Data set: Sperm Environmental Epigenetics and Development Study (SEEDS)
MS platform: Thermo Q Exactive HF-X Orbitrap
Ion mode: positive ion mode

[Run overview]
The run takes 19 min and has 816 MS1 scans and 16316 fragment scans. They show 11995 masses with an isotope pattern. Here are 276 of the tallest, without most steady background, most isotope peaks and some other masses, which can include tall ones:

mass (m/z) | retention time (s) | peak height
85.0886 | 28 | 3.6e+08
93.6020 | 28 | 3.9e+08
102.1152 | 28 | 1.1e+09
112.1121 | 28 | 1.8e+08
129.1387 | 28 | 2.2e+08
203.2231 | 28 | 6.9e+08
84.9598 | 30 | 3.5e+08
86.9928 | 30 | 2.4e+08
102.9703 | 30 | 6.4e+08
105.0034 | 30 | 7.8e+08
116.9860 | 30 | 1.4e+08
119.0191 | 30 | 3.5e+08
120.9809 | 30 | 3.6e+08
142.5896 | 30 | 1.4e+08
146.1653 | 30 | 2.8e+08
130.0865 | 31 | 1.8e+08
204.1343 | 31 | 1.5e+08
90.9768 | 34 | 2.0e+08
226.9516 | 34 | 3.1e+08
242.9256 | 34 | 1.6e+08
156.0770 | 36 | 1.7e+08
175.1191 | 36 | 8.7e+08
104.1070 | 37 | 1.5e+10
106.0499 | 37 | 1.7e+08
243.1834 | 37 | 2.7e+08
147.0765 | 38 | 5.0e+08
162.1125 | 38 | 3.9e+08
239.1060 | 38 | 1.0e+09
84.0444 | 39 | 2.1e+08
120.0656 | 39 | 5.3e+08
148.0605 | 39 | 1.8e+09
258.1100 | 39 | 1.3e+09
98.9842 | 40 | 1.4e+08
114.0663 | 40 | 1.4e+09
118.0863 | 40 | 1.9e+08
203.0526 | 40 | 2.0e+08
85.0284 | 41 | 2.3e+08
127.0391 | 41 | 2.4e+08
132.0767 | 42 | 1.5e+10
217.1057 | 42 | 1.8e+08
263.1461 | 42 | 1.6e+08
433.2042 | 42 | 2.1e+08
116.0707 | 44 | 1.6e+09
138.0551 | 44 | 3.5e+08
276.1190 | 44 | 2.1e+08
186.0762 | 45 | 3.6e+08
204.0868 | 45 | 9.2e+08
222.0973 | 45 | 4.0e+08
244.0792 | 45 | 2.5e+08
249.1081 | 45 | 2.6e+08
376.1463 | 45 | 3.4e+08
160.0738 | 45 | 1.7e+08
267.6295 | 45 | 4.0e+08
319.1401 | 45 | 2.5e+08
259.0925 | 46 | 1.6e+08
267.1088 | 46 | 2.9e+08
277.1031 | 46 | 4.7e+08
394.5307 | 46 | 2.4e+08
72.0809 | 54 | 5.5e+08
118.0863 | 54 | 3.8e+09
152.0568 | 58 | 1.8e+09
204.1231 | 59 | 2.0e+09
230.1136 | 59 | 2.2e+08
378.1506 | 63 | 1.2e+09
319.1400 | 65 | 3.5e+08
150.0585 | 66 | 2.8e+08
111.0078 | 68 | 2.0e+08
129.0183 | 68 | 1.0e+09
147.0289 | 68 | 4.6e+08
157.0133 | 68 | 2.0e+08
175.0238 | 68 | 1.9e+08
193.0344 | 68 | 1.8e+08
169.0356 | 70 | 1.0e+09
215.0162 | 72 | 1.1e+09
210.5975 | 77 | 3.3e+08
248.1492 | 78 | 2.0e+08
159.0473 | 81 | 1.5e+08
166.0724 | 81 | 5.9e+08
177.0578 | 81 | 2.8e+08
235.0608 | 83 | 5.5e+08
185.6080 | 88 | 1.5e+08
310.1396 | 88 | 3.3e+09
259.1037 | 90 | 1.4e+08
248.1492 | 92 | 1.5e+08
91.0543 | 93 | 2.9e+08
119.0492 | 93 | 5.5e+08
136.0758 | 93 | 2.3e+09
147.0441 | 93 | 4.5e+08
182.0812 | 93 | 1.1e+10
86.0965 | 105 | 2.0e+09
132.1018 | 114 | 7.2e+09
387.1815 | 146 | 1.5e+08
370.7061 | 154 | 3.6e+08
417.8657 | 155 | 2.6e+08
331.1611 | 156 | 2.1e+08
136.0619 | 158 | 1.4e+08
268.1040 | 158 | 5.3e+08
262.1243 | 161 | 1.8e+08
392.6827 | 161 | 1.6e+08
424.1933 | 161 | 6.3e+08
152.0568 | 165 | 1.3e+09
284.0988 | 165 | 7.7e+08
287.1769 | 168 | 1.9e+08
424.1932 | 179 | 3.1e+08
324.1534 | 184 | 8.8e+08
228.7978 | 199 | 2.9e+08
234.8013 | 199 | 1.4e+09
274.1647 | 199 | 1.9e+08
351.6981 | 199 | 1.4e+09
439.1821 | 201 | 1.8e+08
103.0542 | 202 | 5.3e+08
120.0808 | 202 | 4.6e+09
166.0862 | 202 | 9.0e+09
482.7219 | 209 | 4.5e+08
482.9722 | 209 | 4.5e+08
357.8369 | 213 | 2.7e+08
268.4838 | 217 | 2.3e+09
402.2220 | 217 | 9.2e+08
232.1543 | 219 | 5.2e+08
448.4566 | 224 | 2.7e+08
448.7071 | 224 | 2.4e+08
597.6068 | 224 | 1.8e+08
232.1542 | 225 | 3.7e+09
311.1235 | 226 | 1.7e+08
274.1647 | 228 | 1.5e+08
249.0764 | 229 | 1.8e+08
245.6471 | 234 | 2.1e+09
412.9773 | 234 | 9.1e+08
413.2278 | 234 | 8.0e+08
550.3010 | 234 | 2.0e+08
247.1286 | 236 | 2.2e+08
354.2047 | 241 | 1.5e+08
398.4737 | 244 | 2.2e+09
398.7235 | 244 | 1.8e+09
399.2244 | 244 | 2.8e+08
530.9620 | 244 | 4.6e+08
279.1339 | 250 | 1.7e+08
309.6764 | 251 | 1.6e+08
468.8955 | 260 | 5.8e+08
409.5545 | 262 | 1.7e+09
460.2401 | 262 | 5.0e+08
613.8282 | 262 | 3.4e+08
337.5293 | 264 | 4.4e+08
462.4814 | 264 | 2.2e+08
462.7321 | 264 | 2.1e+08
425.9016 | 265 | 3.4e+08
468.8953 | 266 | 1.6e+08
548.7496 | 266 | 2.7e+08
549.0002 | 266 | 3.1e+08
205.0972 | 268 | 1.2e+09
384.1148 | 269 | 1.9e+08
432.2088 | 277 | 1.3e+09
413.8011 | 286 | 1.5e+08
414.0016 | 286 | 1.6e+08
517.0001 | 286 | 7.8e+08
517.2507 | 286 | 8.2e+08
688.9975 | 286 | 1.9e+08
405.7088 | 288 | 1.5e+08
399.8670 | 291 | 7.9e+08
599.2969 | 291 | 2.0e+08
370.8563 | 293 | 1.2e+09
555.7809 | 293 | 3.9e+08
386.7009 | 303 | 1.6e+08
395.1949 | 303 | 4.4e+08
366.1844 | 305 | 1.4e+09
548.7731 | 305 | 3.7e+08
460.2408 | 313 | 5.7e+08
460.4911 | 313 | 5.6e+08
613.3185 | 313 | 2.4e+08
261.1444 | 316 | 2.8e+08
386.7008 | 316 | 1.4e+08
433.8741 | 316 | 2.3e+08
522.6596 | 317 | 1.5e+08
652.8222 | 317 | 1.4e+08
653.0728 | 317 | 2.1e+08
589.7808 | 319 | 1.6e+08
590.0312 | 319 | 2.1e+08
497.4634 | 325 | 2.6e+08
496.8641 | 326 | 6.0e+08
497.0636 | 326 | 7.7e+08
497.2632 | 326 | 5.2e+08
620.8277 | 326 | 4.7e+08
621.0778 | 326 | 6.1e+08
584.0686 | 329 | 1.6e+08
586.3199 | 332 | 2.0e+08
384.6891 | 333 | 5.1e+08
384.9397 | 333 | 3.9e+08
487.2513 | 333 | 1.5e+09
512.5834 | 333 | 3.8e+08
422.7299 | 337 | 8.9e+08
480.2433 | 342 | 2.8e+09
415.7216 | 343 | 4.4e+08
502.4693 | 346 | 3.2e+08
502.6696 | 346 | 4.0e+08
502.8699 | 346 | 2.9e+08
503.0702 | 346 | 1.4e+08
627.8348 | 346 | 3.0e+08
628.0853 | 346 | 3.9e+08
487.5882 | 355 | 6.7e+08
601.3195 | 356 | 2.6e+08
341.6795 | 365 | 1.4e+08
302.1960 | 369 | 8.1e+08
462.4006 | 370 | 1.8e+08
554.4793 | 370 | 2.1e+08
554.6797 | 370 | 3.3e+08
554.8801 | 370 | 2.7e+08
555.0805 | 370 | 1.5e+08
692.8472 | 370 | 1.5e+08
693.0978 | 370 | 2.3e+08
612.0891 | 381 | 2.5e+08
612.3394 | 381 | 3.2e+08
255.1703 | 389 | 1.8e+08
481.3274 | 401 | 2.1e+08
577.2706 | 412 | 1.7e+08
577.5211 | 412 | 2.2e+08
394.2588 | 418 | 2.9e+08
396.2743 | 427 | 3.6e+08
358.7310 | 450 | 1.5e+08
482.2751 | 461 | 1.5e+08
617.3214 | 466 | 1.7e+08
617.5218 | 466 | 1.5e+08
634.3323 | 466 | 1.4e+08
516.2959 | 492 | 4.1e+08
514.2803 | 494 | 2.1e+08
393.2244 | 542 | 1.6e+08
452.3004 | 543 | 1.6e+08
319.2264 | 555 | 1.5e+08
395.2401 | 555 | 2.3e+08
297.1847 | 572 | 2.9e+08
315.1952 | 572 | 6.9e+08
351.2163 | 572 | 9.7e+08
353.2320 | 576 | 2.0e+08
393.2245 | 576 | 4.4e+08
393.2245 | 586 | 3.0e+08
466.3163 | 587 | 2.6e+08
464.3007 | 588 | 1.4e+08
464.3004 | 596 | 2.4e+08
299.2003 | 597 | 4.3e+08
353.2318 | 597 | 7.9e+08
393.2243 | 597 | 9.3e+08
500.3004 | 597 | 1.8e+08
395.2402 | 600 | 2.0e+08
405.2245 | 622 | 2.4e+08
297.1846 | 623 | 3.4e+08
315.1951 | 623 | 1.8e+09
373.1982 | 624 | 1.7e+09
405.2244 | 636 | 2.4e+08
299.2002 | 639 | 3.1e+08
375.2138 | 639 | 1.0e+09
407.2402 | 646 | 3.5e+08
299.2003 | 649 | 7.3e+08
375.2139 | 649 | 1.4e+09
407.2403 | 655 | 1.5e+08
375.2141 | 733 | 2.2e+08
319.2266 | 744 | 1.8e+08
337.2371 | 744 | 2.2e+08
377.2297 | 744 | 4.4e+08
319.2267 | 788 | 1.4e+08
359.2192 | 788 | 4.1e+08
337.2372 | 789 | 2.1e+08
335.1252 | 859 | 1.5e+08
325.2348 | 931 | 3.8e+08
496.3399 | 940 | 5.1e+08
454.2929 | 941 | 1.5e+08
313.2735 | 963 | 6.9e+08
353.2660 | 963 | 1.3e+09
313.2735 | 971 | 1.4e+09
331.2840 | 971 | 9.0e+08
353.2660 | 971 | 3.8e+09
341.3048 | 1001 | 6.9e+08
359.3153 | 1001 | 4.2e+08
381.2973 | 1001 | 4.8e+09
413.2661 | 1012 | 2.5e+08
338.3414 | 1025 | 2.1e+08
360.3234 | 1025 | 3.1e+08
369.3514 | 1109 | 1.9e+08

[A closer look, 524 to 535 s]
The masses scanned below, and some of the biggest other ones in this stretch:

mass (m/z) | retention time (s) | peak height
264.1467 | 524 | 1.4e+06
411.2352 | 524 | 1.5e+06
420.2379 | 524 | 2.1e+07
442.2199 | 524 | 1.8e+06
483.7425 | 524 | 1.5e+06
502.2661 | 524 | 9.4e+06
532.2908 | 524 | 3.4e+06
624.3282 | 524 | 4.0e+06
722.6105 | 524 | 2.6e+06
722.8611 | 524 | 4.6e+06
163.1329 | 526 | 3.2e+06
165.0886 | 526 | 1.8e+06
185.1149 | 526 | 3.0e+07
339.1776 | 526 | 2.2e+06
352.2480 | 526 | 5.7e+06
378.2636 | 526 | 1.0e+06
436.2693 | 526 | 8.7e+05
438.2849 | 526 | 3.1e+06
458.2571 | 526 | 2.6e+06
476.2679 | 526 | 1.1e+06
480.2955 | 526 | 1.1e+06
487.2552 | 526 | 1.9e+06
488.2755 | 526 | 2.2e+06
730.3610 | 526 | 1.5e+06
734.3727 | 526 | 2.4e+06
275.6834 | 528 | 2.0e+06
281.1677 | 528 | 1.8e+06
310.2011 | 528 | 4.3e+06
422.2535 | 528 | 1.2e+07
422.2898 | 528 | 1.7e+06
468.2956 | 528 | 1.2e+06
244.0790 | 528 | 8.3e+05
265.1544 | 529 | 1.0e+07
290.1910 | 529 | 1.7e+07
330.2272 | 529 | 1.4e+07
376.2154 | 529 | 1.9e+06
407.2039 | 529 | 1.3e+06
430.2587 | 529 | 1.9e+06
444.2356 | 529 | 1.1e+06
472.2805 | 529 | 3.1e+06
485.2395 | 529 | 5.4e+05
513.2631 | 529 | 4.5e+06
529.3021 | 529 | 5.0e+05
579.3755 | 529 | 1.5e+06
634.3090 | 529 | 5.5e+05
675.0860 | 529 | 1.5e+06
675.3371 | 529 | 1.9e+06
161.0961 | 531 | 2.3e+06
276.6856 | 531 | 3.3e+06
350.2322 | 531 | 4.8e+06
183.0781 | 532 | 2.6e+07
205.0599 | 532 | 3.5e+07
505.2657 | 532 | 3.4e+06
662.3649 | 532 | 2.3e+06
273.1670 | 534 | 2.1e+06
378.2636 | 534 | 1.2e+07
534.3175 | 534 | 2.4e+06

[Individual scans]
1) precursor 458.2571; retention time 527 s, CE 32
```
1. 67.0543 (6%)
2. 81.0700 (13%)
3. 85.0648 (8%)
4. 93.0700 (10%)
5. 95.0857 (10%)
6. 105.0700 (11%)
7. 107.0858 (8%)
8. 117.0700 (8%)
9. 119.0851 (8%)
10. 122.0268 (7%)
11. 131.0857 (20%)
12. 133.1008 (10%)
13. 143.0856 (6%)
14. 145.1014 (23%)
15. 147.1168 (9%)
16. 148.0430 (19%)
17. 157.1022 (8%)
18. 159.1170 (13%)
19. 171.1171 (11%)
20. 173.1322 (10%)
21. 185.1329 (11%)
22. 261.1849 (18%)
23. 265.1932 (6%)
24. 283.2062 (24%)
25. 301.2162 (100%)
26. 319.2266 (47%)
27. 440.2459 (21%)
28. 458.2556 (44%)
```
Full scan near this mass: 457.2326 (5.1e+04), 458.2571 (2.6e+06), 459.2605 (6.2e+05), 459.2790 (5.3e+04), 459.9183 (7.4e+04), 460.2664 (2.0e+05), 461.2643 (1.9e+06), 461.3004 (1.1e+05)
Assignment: The ion is C23H40NO6S+. Confidence 0.99.
Peaks:
  67.0543 C5H7+
  81.0700 C6H9+
  85.0648 C5H9O+
  93.0700 C7H9+
  95.0857 C7H11+
  105.0700 C8H9+
  107.0858 C8H11+
  117.0700 C9H9+
  119.0851 C9H11+
  122.0268 C3H8NO2S+
  131.0857 C10H11+
  133.1008 C10H13+
  143.0856 C11H11+
  145.1014 C11H13+
  147.1168 C11H15+
  148.0430 C5H10NO2S+
  157.1022 C12H13+
  159.1170 C12H15+
  171.1171 C13H15+
  173.1322 C13H17+
  185.1329 C14H17+
  261.1849 C17H25O2+
  283.2062 C20H27O+
  301.2162 C20H29O2+
  319.2266 C20H31O3+
  440.2459 C23H38NO5S+ (H2O lost)
  458.2556 C23H40NO6S+ precursor

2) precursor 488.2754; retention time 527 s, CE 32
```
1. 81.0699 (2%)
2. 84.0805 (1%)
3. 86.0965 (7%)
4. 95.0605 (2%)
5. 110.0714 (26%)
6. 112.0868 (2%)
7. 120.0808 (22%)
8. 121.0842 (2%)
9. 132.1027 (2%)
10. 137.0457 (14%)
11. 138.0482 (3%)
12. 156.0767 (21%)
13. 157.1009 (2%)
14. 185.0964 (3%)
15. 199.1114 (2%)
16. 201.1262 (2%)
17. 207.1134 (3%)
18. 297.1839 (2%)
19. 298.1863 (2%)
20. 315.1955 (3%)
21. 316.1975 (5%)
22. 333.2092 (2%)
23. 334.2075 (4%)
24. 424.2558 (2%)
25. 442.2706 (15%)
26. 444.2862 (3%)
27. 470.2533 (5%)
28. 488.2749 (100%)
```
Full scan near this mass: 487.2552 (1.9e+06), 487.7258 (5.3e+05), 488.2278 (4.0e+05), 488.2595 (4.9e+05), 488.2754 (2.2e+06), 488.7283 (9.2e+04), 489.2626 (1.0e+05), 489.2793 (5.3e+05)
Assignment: Tentative composition C26H38N3O6+. Another ion of the same compound would help confirm this. Confidence 0.63.
Peaks:
  81.0699 C6H9+
  84.0805 C5H10N+
  86.0965 C5H12N+
  95.0605 C5H7N2+
  110.0714 C5H8N3+
  112.0868 C5H10N3+
  120.0808 C8H10N+
  132.1027 C6H14NO2+
  156.0767 C6H10N3O2+
  157.1009 C12H13+
  185.0964 C13H13O+
  199.1114 C14H15O+
  207.1134 C11H15N2O2+
  315.1955 C20H27O3+
  442.2706 C25H36N3O4+ (CH2O2 lost)
  444.2862 C25H38N3O4+ (CO2 lost)
  488.2749 C26H38N3O6+ precursor

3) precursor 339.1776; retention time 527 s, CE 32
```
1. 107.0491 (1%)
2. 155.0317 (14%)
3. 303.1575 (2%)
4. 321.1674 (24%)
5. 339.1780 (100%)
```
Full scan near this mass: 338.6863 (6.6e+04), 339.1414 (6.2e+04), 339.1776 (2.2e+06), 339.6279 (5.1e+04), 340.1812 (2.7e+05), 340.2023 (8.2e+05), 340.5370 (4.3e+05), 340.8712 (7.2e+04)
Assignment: Tentative composition C16H28NaO6+. Confidence 0.83.
Peaks:
  107.0491 C7H7O+
  155.0317 C5H8NaO4+
  321.1674 C16H26NaO5+ (H2O lost)
  339.1780 C16H28NaO6+ precursor

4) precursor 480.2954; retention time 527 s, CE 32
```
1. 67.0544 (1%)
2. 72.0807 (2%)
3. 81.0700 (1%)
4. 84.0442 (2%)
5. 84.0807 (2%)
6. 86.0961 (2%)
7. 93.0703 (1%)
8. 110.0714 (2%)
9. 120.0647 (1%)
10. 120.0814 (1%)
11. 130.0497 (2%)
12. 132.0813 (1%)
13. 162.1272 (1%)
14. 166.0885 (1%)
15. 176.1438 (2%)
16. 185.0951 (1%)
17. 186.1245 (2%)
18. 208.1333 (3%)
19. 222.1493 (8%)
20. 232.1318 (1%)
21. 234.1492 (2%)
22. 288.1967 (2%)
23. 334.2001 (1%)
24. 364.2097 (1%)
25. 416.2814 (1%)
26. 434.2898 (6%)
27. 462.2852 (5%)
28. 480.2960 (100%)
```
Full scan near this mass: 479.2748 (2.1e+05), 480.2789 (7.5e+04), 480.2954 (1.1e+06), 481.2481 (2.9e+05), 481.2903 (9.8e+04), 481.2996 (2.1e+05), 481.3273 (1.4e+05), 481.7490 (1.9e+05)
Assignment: Tentative composition C26H42NO7+. Confidence 0.58.
Peaks:
  67.0544 C5H7+
  72.0807 C4H10N+
  81.0700 C6H9+
  84.0442 C4H6NO+
  84.0807 C5H10N+
  86.0961 C5H12N+
  93.0703 C7H9+
  120.0647 C4H10NO3+
  120.0814 C8H10N+
  130.0497 C5H8NO3+
  132.0813 C9H10N+
  162.1272 C11H16N+
  176.1438 C12H18N+
  208.1333 C12H18NO2+
  222.1493 C13H20NO2+
  234.1492 C14H20NO2+
  288.1967 C18H26NO2+
  416.2814 C25H38NO4+ (CH2O2 + H2O lost)
  434.2898 C25H40NO5+ (CH2O2 lost)
  462.2852 C26H40NO6+ (H2O lost)
  480.2960 C26H42NO7+ precursor

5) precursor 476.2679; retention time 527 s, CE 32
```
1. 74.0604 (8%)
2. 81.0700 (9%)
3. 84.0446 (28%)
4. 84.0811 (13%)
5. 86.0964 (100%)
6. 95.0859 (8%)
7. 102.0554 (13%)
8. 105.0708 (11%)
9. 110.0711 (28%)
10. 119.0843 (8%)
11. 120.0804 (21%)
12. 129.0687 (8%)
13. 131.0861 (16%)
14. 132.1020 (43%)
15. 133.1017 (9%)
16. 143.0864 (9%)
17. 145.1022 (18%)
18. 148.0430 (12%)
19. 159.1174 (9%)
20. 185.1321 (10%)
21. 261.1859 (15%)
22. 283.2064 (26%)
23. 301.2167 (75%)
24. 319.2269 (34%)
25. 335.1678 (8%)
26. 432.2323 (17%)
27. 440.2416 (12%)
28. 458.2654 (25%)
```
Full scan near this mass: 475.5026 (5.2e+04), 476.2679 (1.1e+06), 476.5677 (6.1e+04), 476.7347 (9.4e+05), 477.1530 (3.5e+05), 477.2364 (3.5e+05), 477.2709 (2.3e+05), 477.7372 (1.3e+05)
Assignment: Tentative composition C23H42NO7S+. Another ion of the same compound would help confirm this. Confidence 0.77.
Peaks:
  74.0604 C3H8NO+
  81.0700 C6H9+
  84.0446 C4H6NO+
  84.0811 C5H10N+
  86.0964 C5H12N+
  95.0859 C7H11+
  102.0554 C4H8NO2+
  105.0708 C8H9+
  120.0804 C8H10N+
  131.0861 C10H11+
  132.1020 C6H14NO2+
  133.1017 C10H13+
  143.0864 C11H11+
  145.1022 C11H13+
  148.0430 C5H10NO2S+
  159.1174 C12H15+
  185.1321 C14H17+
  261.1859 C17H25O2+
  283.2064 C20H27O+
  301.2167 C20H29O2+
  319.2269 C20H31O3+

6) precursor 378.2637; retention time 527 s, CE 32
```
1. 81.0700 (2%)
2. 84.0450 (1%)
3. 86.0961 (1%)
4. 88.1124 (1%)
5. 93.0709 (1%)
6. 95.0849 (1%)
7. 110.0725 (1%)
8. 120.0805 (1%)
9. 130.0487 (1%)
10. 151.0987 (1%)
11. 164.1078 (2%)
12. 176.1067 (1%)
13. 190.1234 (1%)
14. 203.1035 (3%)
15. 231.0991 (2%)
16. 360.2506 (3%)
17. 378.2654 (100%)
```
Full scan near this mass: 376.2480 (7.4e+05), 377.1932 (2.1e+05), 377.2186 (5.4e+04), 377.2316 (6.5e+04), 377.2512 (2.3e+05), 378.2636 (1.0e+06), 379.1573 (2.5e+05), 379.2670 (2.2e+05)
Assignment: Tentative composition C22H36NO4+. Confidence 0.76.
Peaks:
  81.0700 C6H9+
  84.0450 C4H6NO+
  86.0961 C5H12N+
  88.1124 C5H14N+
  93.0709 C7H9+
  95.0849 C7H11+
  120.0805 C8H10N+
  151.0987 C9H13NO+•
  164.1078 C10H14NO+
  176.1067 C11H14NO+
  190.1234 C12H16NO+
  378.2654 C22H36NO4+ precursor

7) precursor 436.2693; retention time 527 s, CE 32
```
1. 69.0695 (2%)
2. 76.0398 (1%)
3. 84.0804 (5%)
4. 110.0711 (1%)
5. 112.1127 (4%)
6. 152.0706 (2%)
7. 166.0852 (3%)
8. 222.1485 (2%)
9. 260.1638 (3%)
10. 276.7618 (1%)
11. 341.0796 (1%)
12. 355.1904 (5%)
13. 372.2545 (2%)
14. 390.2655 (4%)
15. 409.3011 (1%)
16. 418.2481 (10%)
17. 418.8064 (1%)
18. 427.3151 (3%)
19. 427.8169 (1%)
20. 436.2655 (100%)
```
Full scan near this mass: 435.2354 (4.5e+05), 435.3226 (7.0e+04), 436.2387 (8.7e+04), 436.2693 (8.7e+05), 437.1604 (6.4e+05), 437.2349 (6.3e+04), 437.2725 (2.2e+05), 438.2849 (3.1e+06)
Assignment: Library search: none. No confident formula. Mass differences fit CH2O2 + H2O to 372.2545. By mass alone: 152.0706 C8H10NO2+, 112.1127 C7H14N+, 110.0711 C5H8N3+, 84.0804 C5H10N+, 76.0398 C2H6NO2+, 69.0695 C5H9+.

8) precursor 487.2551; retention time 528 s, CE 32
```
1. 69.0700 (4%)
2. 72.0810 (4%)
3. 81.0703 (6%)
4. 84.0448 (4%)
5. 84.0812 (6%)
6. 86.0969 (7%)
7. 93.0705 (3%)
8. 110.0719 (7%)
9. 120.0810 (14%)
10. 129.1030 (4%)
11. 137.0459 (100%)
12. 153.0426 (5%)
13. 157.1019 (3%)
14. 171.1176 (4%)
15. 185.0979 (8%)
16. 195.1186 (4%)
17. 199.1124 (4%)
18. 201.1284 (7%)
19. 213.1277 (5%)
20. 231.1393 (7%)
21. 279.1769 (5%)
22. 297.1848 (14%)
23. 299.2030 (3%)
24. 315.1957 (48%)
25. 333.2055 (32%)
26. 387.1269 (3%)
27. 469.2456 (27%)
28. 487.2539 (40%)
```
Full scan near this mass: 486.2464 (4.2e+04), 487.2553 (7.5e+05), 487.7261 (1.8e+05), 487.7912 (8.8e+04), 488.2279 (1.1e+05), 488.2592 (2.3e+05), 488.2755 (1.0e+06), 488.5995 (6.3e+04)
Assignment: Likely formula C25H34N4O6 ([M+H]+, ion C25H35N4O6+). A better scan would help confirm this. Confidence 0.73.
Peaks:
  69.0700 C5H9+
  81.0703 C6H9+
  84.0448 C4H6NO+
  84.0812 C5H10N+
  86.0969 C5H12N+
  110.0719 C5H8N3+
  120.0810 C8H10N+
  137.0459 C5H5N4O+
  201.1284 C14H17O+
  213.1277 C15H17O+
  297.1848 C20H25O2+
  315.1957 C20H27O3+
  333.2055 C20H29O4+
  469.2456 C25H33N4O5+ (H2O lost)
  487.2539 C25H35N4O6+ precursor

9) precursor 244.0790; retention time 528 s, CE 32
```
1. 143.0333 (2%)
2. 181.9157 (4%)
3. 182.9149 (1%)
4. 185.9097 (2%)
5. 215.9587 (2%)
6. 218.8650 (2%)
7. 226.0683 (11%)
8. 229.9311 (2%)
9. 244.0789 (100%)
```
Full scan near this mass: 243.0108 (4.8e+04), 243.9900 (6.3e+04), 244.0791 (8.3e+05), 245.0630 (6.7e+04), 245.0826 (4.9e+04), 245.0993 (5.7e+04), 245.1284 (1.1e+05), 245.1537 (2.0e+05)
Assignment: Likely formula C8H15NO6 ([M+Na]+, ion C8H15NNaO6+). Confidence 0.97. Likely class: Organooxygen compounds.
Peaks:
  143.0333 C6H7O4+
  226.0683 C8H13NNaO5+ (H2O lost)
  244.0789 C8H15NNaO6+ precursor

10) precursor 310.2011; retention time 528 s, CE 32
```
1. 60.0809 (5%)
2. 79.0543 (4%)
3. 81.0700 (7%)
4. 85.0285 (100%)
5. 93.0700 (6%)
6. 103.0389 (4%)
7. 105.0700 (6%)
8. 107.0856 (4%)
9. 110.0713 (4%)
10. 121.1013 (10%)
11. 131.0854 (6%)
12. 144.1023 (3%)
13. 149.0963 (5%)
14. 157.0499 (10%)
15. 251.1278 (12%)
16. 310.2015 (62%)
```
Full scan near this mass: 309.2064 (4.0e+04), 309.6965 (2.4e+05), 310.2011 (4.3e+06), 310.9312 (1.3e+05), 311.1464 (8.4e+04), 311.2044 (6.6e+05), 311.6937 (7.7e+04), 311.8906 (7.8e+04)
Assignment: [M+H]+ of CAR 10:3, C17H27NO4 (rule-based lipid annotation). Double-bond position and branching are not determined.
Peaks:
  60.0809 C3H10N+
  79.0543 C6H7+
  81.0700 C6H9+
  85.0285 C4H5O2+
  93.0700 C7H9+
  105.0700 C8H9+
  121.1013 C9H13+
  131.0854 C10H11+
  149.0963 C10H13O+
  157.0499 C7H9O4+
  251.1278 C14H19O4+ (C3H9N lost)
  310.2015 C17H28NO4+ precursor

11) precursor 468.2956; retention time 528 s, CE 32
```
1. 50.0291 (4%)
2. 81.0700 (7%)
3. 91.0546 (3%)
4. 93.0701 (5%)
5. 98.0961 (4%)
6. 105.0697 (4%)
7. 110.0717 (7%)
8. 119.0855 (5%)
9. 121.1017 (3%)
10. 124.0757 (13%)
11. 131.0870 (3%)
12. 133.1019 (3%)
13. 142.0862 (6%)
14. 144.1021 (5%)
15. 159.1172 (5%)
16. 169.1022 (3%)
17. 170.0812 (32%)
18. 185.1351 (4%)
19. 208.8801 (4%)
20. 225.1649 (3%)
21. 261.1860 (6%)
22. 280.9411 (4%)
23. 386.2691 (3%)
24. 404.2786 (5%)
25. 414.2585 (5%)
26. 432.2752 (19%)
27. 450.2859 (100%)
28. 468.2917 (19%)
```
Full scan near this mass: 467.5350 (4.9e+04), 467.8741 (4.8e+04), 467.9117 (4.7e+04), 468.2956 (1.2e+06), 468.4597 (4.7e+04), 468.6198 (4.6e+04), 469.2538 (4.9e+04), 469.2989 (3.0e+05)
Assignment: The ion is C25H42NO7+. Confidence 0.97.
Peaks:
  81.0700 C6H9+
  93.0701 C7H9+
  98.0961 C6H12N+
  105.0697 C8H9+
  119.0855 C9H11+
  124.0757 C7H10NO+
  142.0862 C7H12NO2+
  144.1021 C7H14NO2+
  159.1172 C12H15+
  170.0812 C8H12NO3+
  261.1860 C17H25O2+
  404.2786 C24H38NO4+ (CH2O2 + H2O lost)
  432.2752 C25H38NO5+ (2 H2O lost)
  450.2859 C25H40NO6+ (H2O lost)
  468.2917 C25H42NO7+ precursor

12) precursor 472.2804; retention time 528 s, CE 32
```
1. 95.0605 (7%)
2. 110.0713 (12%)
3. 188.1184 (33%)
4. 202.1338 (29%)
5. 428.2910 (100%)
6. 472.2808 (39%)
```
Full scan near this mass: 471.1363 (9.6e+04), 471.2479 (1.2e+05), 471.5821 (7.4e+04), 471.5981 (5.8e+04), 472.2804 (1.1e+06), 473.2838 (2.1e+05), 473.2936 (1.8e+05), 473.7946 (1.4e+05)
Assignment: Tentative composition C26H38N3O5+. Confidence 0.66.
Peaks:
  95.0605 C5H7N2+
  110.0713 C5H8N3+
  188.1184 C11H14N3+
  202.1338 C12H16N3+
  428.2910 C25H38N3O3+ (CO2 lost)
  472.2808 C26H38N3O5+ precursor

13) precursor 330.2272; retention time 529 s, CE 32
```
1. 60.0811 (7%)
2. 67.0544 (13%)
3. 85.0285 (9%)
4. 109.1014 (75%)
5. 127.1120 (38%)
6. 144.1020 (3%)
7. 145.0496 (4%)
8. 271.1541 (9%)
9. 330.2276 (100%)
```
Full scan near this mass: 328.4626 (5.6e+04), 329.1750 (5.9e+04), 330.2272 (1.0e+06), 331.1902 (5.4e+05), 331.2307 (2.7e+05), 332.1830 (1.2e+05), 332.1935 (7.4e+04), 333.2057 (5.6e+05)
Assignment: The ion is C17H32NO5+. Confidence 1.00.
Peaks:
  60.0811 C3H10N+
  67.0544 C5H7+
  85.0285 C4H5O2+
  109.1014 C8H13+
  127.1120 C8H15O+
  144.1020 C7H14NO2+
  145.0496 C6H9O4+
  271.1541 C14H23O5+ (C3H9N lost)
  330.2276 C17H32NO5+ precursor

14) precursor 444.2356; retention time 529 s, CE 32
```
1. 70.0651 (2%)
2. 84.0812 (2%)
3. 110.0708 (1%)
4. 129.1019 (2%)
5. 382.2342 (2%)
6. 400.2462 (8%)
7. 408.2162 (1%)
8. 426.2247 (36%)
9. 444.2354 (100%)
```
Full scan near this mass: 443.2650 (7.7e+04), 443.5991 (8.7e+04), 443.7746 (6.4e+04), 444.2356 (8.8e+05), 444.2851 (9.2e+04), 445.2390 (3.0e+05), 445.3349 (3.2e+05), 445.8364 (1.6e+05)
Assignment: Tentative composition C23H35NNaO6+. Confidence 0.54.
Peaks:
  70.0651 C4H8N+
  84.0812 C5H10N+
  382.2342 C22H33NNaO3+ (CH2O3 lost)
  400.2462 C22H35NNaO4+ (CO2 lost)
  426.2247 C23H33NNaO5+ (H2O lost)
  444.2354 C23H35NNaO6+ precursor

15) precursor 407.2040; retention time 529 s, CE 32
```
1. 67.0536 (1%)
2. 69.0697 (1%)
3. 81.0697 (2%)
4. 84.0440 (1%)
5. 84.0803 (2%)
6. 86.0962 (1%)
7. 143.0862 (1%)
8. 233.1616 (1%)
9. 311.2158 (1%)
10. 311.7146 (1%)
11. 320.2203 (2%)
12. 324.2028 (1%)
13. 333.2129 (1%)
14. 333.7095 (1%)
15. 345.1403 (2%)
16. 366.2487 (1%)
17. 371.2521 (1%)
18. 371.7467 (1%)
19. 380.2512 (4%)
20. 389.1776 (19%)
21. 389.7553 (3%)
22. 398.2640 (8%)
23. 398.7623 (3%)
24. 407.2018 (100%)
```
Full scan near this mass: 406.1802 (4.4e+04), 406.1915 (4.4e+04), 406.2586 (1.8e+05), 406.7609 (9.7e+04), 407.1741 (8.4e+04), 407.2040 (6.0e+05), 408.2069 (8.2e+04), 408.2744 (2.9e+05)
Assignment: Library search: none. No confident formula. By mass alone: 84.0803 C5H10N+, 81.0697 C6H9+, 69.0697 C5H9+.

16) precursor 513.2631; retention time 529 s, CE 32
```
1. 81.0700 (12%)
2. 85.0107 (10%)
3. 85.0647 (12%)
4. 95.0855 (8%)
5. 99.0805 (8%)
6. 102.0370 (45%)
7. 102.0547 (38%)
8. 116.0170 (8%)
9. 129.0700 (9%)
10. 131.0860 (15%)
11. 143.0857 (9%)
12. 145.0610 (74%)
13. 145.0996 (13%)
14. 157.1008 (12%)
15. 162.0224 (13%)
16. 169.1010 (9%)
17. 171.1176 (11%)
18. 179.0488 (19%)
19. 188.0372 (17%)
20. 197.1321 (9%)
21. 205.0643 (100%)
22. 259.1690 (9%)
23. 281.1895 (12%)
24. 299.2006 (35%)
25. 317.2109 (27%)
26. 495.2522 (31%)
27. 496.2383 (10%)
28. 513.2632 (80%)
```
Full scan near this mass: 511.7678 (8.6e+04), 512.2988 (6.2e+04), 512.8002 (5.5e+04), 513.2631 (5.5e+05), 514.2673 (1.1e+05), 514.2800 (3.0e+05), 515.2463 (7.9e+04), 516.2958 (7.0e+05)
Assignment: Tentative composition C25H41N2O7S+. Confidence 0.63.
Peaks:
  81.0700 C6H9+
  85.0107 C4H5S+
  85.0647 C5H9O+
  95.0855 C7H11+
  99.0805 C6H11O+
  102.0370 C4H8NS+
  102.0547 C4H8NO2+
  116.0170 C4H6NOS+
  129.0700 C10H9+
  131.0860 C10H11+
  143.0857 C11H11+
  145.0610 C5H9N2O3+
  157.1008 C12H13+
  162.0224 C5H8NO3S+
  169.1010 C13H13+
  171.1176 C13H15+
  188.0372 C7H10NO3S+
  197.1321 C15H17+
  259.1690 C17H23O2+
  299.2006 C20H27O2+
  317.2109 C20H29O3+
  495.2522 C25H39N2O6S+ (H2O lost)
  496.2383 C25H38NO7S+ (NH3 lost)
  513.2632 C25H41N2O7S+ precursor

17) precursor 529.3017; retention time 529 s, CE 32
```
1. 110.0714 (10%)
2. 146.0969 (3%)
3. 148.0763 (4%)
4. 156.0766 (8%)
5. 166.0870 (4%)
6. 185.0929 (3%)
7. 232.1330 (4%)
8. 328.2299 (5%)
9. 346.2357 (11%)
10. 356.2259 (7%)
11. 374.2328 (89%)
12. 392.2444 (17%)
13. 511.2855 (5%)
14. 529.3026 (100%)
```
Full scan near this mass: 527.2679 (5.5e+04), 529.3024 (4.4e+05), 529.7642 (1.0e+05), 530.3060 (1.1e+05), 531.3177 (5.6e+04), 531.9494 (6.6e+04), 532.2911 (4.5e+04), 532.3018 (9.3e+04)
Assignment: Tentative composition C28H41N4O6+. Another ion of the same compound would help confirm this. Confidence 0.65.
Peaks:
  110.0714 C5H8N3+
  148.0763 C9H10NO+
  156.0766 C6H10N3O2+
  166.0870 C9H12NO2+
  232.1330 C14H18NO2+
  374.2328 C22H32NO4+
  392.2444 C22H34NO5+
  529.3026 C28H41N4O6+ precursor

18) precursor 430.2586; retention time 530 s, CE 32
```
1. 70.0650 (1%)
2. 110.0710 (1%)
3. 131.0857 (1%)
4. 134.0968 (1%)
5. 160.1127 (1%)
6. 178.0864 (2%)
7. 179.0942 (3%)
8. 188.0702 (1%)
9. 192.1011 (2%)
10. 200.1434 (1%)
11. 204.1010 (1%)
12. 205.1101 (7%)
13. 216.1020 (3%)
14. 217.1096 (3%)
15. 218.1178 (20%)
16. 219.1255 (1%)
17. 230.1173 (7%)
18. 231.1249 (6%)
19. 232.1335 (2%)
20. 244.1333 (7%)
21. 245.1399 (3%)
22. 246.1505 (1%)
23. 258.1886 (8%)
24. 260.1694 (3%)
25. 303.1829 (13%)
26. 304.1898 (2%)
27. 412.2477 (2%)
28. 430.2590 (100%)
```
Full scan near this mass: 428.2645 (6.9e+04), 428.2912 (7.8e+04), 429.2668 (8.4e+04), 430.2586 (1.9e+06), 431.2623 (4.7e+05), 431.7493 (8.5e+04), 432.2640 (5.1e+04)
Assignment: Tentative composition C25H36NO5+. Confidence 0.76.
Peaks:
  70.0650 C4H8N+
  131.0857 C10H11+
  134.0968 C9H12N+
  160.1127 C11H14N+
  178.0864 C10H12NO2+
  179.0942 C10H13NO2+•
  188.0702 C11H10NO2+
  192.1011 C11H14NO2+
  200.1434 C14H18N+
  205.1101 C12H15NO2+•
  216.1020 C13H14NO2+
  217.1096 C13H15NO2+•
  218.1178 C13H16NO2+
  230.1173 C14H16NO2+
  231.1249 C14H17NO2+•
  232.1335 C14H18NO2+
  244.1333 C15H18NO2+
  303.1829 C18H25NO3+•
  412.2477 C25H34NO4+ (H2O lost)
  430.2590 C25H36NO5+ precursor

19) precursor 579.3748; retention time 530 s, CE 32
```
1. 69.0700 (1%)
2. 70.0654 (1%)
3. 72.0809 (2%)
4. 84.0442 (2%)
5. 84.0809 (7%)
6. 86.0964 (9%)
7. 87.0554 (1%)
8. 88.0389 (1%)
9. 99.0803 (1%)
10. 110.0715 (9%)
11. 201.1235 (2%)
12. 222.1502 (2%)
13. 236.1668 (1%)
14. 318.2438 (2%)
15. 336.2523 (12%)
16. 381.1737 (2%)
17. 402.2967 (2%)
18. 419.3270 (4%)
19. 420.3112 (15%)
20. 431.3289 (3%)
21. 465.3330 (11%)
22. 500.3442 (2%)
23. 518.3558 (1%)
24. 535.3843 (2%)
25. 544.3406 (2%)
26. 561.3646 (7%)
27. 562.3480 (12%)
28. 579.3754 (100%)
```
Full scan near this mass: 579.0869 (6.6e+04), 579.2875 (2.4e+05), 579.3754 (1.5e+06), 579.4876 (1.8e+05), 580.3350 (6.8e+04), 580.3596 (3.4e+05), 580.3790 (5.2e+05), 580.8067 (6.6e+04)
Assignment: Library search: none. Candidate ion formulas, none certain: C30H51N4O7+ 0.85. If right, neutral C30H50N4O7, [M+H]+. Assuming C30H51N4O7+: assigned product ions: 562.3480 C30H48N3O7+, 561.3646 C30H49N4O6+, 544.3406 C30H46N3O6+, 535.3843 C29H51N4O5+, 465.3330 C26H45N2O5+, 420.3112 C25H42NO4+, 419.3270 C25H43N2O3+, 402.2967 C20H40N3O5+, 318.2438 C20H32NO2+, 201.1235 C9H17N2O3+, 110.0715 C5H8N3+, 99.0803 C6H11O+, 88.0389 C3H6NO2+, 87.0554 C3H7N2O+, 86.0964 C5H12N+, 84.0809 C5H10N+, 84.0442 C4H6NO+, 72.0809 C4H10N+, 70.0654 C4H8N+, 69.0700 C5H9+. Mass differences fit NH3 to 562.3480, H2O to 561.3646, CO2 to 535.3843.

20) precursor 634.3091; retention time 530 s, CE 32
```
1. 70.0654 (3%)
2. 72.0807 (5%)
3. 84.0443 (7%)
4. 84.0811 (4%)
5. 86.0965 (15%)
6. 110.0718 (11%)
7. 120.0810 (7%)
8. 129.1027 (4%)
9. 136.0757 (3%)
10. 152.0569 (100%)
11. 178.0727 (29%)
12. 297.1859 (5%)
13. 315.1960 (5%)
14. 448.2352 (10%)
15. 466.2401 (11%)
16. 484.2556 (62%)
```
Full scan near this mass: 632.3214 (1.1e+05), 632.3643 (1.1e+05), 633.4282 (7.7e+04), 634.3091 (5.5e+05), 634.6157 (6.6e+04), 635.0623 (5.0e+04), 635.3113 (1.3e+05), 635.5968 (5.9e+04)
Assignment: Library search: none. No confident formula. By mass alone: 120.0810 C8H10N+, 110.0718 C5H8N3+, 86.0965 C5H12N+, 84.0443 C4H6NO+, 72.0807 C4H10N+.

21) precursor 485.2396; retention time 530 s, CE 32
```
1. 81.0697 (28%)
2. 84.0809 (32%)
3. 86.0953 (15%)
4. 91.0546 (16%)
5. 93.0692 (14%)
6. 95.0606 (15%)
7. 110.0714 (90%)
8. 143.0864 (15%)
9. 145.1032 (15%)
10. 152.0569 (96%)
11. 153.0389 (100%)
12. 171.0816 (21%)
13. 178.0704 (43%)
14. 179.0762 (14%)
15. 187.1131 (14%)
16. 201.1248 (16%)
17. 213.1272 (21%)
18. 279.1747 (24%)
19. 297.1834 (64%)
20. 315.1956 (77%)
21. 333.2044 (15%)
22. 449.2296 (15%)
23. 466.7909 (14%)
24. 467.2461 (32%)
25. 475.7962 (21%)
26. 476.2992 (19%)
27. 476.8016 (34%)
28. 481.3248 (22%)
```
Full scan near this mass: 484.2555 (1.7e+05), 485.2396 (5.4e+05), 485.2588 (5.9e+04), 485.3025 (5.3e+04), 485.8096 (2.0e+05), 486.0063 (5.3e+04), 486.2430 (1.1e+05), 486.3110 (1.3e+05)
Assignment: Tentative composition C25H33N4O6+. Another ion of the same compound would help confirm this. Confidence 0.75.
Peaks:
  81.0697 C6H9+
  84.0809 C5H10N+
  91.0546 C7H7+
  93.0692 C7H9+
  95.0606 C5H7N2+
  110.0714 C5H8N3+
  143.0864 C11H11+
  153.0389 C4H9O6+
  171.0816 C12H11O+
  178.0704 C6H12NO5+
  213.1272 C15H17O+
  279.1747 C20H23O+
  297.1834 C18H23N3O+•
  315.1956 C20H27O3+
  333.2044 C18H27N3O3+•

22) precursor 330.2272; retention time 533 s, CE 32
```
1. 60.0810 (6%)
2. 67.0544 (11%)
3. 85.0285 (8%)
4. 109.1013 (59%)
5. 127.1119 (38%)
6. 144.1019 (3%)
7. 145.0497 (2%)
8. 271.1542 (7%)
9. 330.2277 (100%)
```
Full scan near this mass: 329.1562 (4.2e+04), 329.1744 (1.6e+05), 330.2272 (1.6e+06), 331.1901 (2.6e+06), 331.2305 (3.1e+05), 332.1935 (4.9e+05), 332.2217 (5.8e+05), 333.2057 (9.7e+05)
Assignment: Likely formula C17H31NO5 ([M+H]+, ion C17H32NO5+). Confidence 0.90.
Peaks:
  60.0810 C3H10N+
  67.0544 C5H7+
  85.0285 C4H5O2+
  109.1013 C8H13+
  127.1119 C8H15O+
  144.1019 C7H14NO2+
  271.1542 C14H23O5+ (C3H9N lost)
  330.2277 C17H32NO5+ precursor

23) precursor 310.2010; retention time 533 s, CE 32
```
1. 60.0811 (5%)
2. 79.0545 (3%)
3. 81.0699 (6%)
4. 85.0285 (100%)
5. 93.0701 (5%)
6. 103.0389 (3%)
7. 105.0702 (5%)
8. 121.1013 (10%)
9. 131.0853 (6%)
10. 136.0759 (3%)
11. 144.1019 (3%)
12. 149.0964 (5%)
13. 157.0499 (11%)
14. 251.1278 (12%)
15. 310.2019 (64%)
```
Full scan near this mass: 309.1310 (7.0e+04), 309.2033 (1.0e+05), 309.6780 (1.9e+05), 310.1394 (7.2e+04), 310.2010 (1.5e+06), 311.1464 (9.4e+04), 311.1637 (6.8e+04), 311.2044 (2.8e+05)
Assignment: Level 3: CAR 10:3 | C17H27NO4 | [M+H]+. The chain is known only by its carbons and double bonds.
Peaks:
  60.0811 C3H10N+
  81.0699 C6H9+
  85.0285 C4H5O2+
  93.0701 C7H9+
  105.0702 C8H9+
  121.1013 C9H13+
  131.0853 C10H11+
  149.0964 C10H13O+
  157.0499 C7H9O4+
  251.1278 C14H19O4+ (C3H9N lost)
  310.2019 C17H28NO4+ precursor

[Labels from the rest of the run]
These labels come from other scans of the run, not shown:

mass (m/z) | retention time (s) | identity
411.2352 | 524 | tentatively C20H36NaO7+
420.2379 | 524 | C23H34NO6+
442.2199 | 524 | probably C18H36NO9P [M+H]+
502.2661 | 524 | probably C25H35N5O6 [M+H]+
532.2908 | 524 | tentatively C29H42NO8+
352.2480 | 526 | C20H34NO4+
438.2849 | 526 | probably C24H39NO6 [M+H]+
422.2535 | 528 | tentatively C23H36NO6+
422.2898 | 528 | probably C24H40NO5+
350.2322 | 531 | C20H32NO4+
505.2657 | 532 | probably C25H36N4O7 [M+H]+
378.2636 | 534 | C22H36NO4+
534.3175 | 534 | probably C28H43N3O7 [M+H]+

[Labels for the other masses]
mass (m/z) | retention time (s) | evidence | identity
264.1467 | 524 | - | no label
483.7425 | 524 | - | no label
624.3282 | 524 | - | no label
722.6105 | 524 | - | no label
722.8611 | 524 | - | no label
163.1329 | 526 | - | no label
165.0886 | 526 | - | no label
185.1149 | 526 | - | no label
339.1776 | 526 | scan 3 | tentatively C16H28NaO6+
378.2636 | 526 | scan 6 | tentatively C22H36NO4+
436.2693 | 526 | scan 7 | no label
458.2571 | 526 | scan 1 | C23H40NO6S+
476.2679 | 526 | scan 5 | tentatively C23H42NO7S+
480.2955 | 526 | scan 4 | tentatively C26H42NO7+
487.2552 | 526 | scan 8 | probably C25H34N4O6 [M+H]+
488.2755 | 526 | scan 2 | tentatively C26H38N3O6+
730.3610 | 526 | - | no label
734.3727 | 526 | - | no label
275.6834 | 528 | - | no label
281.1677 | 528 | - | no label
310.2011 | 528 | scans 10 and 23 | CAR 10:3, C17H27NO4 [M+H]+
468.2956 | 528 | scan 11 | C25H42NO7+
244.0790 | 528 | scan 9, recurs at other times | probably C8H15NO6 [M+Na]+ (perhaps background, or a peak's tail)
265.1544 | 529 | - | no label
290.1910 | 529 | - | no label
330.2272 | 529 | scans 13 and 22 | probably C17H31NO5 [M+H]+
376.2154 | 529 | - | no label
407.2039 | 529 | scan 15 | no label
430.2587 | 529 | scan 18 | tentatively C25H36NO5+
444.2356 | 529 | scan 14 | tentatively C23H35NNaO6+
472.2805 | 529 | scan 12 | tentatively C26H38N3O5+
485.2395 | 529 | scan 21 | tentatively C25H33N4O6+
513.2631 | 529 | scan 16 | tentatively C25H41N2O7S+
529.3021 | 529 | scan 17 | tentatively C28H41N4O6+
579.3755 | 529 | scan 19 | no label
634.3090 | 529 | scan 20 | no label
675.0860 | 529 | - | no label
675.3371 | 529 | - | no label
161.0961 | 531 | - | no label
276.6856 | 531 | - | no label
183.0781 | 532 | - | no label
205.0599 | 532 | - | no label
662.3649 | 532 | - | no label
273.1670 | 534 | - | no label